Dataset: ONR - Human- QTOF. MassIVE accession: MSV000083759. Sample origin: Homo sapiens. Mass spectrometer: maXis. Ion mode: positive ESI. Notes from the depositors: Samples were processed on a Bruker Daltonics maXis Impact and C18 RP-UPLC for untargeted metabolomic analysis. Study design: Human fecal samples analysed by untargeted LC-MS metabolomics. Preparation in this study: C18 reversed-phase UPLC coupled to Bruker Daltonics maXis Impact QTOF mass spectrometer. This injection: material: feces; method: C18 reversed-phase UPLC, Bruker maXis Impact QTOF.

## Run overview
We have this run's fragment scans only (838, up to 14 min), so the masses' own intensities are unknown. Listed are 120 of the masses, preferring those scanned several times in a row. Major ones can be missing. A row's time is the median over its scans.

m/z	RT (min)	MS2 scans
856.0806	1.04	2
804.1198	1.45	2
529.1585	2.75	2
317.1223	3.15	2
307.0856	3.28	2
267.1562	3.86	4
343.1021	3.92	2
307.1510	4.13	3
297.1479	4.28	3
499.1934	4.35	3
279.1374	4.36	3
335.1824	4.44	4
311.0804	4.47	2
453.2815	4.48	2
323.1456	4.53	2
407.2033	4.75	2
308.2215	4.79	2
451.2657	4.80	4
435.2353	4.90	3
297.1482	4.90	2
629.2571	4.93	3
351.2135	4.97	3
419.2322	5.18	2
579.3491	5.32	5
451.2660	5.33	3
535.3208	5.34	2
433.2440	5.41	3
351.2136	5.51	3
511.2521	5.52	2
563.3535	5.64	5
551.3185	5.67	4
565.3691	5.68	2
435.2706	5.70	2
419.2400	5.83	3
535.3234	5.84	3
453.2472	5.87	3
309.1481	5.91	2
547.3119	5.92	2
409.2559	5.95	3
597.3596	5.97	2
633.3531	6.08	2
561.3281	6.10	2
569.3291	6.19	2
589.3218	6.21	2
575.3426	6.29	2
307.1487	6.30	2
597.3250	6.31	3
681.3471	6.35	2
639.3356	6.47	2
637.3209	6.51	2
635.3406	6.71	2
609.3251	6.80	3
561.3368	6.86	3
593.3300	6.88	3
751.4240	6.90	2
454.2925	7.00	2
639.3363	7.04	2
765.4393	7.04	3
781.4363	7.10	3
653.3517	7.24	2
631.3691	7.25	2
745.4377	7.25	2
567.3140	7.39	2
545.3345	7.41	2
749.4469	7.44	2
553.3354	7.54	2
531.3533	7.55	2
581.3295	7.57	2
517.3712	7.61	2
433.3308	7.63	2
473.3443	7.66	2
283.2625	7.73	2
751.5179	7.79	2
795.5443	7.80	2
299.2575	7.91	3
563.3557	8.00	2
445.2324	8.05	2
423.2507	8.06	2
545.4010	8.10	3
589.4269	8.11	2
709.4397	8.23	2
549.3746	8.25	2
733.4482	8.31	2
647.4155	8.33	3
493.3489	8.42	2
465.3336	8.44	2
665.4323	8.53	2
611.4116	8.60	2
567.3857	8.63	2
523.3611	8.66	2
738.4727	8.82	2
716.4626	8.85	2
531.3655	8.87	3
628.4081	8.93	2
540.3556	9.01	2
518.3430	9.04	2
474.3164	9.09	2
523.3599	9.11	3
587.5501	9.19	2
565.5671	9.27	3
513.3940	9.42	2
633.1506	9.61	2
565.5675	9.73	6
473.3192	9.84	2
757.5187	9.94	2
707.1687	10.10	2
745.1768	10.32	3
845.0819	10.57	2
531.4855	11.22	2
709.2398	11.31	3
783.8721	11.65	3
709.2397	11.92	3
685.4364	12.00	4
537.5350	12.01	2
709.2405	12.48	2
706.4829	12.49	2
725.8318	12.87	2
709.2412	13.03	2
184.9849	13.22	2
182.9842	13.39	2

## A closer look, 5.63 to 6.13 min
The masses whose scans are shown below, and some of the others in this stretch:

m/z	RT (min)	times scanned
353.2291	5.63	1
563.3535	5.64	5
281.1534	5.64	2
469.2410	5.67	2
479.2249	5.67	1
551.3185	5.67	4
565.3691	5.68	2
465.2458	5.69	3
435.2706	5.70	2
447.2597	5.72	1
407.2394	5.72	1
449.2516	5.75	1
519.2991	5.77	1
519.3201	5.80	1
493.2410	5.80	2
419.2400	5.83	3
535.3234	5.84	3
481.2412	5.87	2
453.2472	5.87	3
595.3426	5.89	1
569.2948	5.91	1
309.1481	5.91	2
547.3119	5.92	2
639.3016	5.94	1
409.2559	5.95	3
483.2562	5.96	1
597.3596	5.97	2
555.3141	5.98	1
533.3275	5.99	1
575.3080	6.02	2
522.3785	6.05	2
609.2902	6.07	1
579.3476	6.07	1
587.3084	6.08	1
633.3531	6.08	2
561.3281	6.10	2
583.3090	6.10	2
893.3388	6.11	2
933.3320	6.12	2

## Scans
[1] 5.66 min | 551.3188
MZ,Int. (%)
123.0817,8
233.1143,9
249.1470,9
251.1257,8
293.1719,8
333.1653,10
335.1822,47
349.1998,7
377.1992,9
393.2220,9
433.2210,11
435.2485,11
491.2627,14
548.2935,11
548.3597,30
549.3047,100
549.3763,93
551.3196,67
Tentative composition C28H48NaO9+.

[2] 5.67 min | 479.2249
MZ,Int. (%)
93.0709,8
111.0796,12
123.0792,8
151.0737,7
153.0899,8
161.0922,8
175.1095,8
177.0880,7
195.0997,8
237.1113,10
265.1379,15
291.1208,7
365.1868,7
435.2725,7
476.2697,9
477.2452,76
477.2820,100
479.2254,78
By mass alone: 161.0922 C6H13N2O3+.

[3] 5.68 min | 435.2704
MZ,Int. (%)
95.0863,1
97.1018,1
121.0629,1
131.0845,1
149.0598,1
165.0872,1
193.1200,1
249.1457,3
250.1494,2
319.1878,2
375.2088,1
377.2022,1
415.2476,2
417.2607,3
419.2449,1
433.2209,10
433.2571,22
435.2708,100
Tentative composition C23H40NaO6+.

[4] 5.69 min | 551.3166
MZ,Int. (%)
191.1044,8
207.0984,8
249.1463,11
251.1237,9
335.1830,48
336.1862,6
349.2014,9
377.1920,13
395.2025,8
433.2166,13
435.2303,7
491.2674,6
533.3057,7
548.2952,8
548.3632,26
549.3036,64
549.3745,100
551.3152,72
Tentative composition C28H48NaO9+.

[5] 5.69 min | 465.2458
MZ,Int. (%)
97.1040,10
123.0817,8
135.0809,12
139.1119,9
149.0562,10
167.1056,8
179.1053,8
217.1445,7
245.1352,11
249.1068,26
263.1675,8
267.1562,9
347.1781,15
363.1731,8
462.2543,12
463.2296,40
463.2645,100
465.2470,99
By mass alone: 139.1119 C9H15O+.

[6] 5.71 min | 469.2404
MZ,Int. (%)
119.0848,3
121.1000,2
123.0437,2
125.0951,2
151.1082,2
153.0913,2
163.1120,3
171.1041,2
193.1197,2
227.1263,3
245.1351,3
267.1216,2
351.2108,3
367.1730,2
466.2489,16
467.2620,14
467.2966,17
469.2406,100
Ion formula C22H38NaO9+; adduct and structure open. A better scan would help confirm this.

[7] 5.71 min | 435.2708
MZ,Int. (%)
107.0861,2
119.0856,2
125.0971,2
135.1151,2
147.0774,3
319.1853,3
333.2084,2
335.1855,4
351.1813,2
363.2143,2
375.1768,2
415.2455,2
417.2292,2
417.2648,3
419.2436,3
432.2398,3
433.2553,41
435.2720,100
Tentative composition C23H40NaO6+.

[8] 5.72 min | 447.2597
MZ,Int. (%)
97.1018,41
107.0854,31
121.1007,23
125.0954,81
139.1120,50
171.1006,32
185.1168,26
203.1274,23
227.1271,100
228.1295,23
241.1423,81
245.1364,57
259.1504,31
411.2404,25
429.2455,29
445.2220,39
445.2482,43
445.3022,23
Tentative composition C22H39O9+.
Annotated peaks:
97.1018 C7H13+
107.0854 C8H11+
121.1007 C9H13+
125.0954 C8H13O+
139.1120 C9H15O+
171.1006 C9H15O3+
185.1168 C10H17O3+
203.1274 C10H19O4+
227.1271 C12H19O4+
241.1423 C13H21O4+

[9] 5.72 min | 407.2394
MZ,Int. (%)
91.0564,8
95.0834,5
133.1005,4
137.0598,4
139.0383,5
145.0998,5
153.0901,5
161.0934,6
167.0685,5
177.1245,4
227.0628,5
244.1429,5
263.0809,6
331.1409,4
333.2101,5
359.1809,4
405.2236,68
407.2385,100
Tentative composition C21H36NaO6+.

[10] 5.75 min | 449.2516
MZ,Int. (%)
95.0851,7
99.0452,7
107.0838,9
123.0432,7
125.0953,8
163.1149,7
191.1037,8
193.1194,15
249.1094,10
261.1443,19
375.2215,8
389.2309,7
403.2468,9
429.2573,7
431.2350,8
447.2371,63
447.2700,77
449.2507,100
Precursor loses CH2O2 to 403.2468. By mass alone: 95.0851 C7H11+.

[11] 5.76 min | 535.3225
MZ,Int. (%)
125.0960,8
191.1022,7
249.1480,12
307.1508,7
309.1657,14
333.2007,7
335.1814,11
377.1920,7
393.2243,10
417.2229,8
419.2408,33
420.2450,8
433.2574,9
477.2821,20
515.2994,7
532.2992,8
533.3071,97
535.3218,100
By mass alone: 125.0960 C8H13O+.

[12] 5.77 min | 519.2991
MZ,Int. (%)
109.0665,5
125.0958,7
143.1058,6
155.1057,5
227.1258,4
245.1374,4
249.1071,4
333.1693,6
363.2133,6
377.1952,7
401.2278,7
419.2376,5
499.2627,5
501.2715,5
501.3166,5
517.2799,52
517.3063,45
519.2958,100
By mass alone: 125.0958 C8H13O+.

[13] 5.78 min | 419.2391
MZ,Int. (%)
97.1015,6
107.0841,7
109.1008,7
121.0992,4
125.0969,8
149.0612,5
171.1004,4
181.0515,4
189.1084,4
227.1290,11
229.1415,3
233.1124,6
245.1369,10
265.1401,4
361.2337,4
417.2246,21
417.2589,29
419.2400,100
Tentative composition C22H36NaO6+. A better scan would help confirm this.

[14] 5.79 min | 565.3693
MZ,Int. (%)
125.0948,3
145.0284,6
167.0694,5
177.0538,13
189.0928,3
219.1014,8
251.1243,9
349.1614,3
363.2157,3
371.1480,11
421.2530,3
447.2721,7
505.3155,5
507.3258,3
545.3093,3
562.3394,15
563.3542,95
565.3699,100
No annotation.

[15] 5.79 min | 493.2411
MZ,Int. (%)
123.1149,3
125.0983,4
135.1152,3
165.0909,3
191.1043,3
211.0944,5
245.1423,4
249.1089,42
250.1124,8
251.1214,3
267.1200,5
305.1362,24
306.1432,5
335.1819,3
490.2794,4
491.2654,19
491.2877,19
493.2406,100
Likely formula C24H38O9 ([M+Na]+, ion C24H38NaO9+). A better scan would help confirm this.
Annotated peaks:
165.0909 C10H13O2+
191.1043 C10H16NaO2+
211.0944 C9H16NaO4+
249.1089 C12H18NaO4+
267.1200 C12H20NaO5+
305.1362 C15H22NaO5+ loss of C9H16O4
306.1432 C15H23NaO5+•
335.1819 C17H28NaO5+ loss of C7H10O4
493.2406 C24H38NaO9+ precursor

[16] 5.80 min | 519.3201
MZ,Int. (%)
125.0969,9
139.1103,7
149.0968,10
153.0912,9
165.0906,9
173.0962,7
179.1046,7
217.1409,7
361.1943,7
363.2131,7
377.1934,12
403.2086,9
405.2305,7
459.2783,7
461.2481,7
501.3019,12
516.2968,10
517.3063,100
By mass alone: 153.0912 C9H13O2+.

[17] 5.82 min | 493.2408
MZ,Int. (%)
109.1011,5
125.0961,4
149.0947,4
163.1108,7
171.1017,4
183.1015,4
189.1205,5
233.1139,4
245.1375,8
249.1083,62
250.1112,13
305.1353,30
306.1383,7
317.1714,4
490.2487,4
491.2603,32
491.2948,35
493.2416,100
Likely formula C24H38O9 ([M+Na]+, ion C24H38NaO9+). A better scan would help confirm this.
Annotated peaks:
109.1011 C8H13+
125.0961 C8H13O+
163.1108 C11H15O+
171.1017 C9H15O3+
183.1015 C10H15O3+
233.1139 C12H18NaO3+
245.1375 C12H21O5+
249.1083 C12H18NaO4+
305.1353 C15H22NaO5+ loss of C9H16O4
317.1714 C17H26NaO4+ loss of C7H12O5
493.2416 C24H38NaO9+ precursor

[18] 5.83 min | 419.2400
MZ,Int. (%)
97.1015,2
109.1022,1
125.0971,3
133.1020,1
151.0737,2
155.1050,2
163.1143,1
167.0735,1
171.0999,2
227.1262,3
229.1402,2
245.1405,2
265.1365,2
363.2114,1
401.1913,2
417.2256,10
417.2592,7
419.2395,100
By mass alone: 97.1015 C7H13+.

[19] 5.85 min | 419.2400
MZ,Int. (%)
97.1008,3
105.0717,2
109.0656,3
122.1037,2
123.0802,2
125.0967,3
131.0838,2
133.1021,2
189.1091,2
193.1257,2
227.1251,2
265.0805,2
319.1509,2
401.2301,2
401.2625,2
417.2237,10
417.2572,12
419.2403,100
Tentative composition C22H36NaO6+.

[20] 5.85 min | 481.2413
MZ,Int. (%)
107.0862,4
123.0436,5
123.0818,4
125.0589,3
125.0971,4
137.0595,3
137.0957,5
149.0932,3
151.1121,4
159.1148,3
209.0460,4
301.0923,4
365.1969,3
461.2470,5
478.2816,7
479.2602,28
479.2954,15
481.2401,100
By mass alone: 151.1121 C10H15O+, 137.0957 C9H13O+, 123.0436 C7H7O2+.

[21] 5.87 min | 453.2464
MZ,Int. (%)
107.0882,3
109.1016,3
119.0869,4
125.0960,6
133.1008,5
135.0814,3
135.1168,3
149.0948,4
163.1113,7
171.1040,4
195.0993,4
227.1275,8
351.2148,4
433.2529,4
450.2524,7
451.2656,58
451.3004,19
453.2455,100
By mass alone: 163.1113 C11H15O+, 135.1168 C10H15+, 133.1008 C10H13+, 125.0960 C8H13O+, 109.1016 C8H13+.

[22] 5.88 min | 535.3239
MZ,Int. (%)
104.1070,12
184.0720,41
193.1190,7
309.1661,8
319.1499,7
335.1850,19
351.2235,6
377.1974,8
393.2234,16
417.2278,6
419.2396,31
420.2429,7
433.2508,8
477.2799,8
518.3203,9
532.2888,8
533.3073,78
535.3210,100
By mass alone: 104.1070 C5H14NO+. Often a marker: 104.1070 (choline); isomers are possible.

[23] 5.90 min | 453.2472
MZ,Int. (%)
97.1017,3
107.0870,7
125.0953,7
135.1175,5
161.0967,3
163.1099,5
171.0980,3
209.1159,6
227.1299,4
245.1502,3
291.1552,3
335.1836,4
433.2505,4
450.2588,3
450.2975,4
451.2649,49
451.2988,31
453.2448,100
No annotation.

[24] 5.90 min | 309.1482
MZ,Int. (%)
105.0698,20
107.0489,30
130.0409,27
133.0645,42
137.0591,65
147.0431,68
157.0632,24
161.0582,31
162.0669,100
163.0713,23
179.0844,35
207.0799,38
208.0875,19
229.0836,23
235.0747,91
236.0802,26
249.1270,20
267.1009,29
Tentative composition C20H21O3+.
Annotated peaks:
105.0698 C8H9+
107.0489 C7H7O+
130.0409 C9H6O+•
133.0645 C9H9O+ loss of C11H12O2
137.0591 C8H9O2+ loss of C12H12O
147.0431 C9H7O2+ loss of C11H14O
162.0669 C10H10O2+•
179.0844 C14H11+ loss of C6H10O3
207.0799 C15H11O+ loss of C5H10O2
208.0875 C15H12O+•
235.0747 C16H11O2+ loss of C4H10O
249.1270 C18H17O+ loss of C2H4O2
267.1009 C17H15O3+ loss of C3H6

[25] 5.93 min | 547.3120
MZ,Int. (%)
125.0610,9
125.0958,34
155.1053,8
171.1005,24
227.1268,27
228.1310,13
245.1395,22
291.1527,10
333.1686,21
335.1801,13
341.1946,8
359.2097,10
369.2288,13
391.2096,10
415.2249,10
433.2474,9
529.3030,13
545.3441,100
Precursor loses H2O to 529.3030. By mass alone: 125.0958 C8H13O+.

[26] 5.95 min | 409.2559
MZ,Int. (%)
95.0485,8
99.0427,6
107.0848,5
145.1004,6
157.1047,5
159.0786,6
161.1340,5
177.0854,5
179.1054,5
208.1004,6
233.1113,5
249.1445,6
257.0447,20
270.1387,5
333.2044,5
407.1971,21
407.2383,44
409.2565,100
Tentative composition C21H38NaO6+. A better scan would help confirm this.

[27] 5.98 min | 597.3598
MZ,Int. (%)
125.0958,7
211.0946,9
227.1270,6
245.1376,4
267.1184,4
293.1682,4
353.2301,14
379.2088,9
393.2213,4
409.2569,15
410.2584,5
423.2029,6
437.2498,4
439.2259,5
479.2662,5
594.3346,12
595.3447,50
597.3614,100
By mass alone: 125.0958 C8H13O+.

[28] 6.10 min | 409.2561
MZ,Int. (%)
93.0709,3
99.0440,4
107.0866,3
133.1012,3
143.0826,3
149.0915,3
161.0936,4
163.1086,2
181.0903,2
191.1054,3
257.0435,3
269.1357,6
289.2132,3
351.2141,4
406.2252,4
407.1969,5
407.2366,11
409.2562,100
Tentative composition C21H38NaO6+. A better scan would help confirm this.

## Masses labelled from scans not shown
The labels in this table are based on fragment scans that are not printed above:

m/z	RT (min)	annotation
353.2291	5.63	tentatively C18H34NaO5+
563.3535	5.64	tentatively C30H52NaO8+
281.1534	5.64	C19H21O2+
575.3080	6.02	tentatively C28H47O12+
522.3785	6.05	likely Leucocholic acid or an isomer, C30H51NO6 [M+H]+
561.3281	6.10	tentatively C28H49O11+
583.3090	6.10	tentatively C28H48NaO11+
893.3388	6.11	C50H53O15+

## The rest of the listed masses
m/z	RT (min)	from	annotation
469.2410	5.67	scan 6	probably C22H38NaO9+
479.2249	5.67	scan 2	unlabelled
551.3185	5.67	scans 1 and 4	tentatively C28H48NaO9+
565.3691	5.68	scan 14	unlabelled
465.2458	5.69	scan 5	unlabelled
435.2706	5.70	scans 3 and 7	tentatively C23H40NaO6+
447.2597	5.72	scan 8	tentatively C22H39O9+
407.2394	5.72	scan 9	tentatively C21H36NaO6+
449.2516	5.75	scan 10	unlabelled
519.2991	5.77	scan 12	unlabelled
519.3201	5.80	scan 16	unlabelled
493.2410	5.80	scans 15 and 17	probably C24H38O9 [M+Na]+
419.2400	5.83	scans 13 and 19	tentatively C22H36NaO6+
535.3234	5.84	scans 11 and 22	unlabelled
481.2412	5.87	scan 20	unlabelled
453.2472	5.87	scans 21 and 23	unlabelled
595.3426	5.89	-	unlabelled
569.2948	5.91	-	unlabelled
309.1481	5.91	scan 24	tentatively C20H21O3+
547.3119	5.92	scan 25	unlabelled
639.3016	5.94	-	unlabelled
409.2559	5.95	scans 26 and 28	tentatively C21H38NaO6+
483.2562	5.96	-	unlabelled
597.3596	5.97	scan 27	unlabelled
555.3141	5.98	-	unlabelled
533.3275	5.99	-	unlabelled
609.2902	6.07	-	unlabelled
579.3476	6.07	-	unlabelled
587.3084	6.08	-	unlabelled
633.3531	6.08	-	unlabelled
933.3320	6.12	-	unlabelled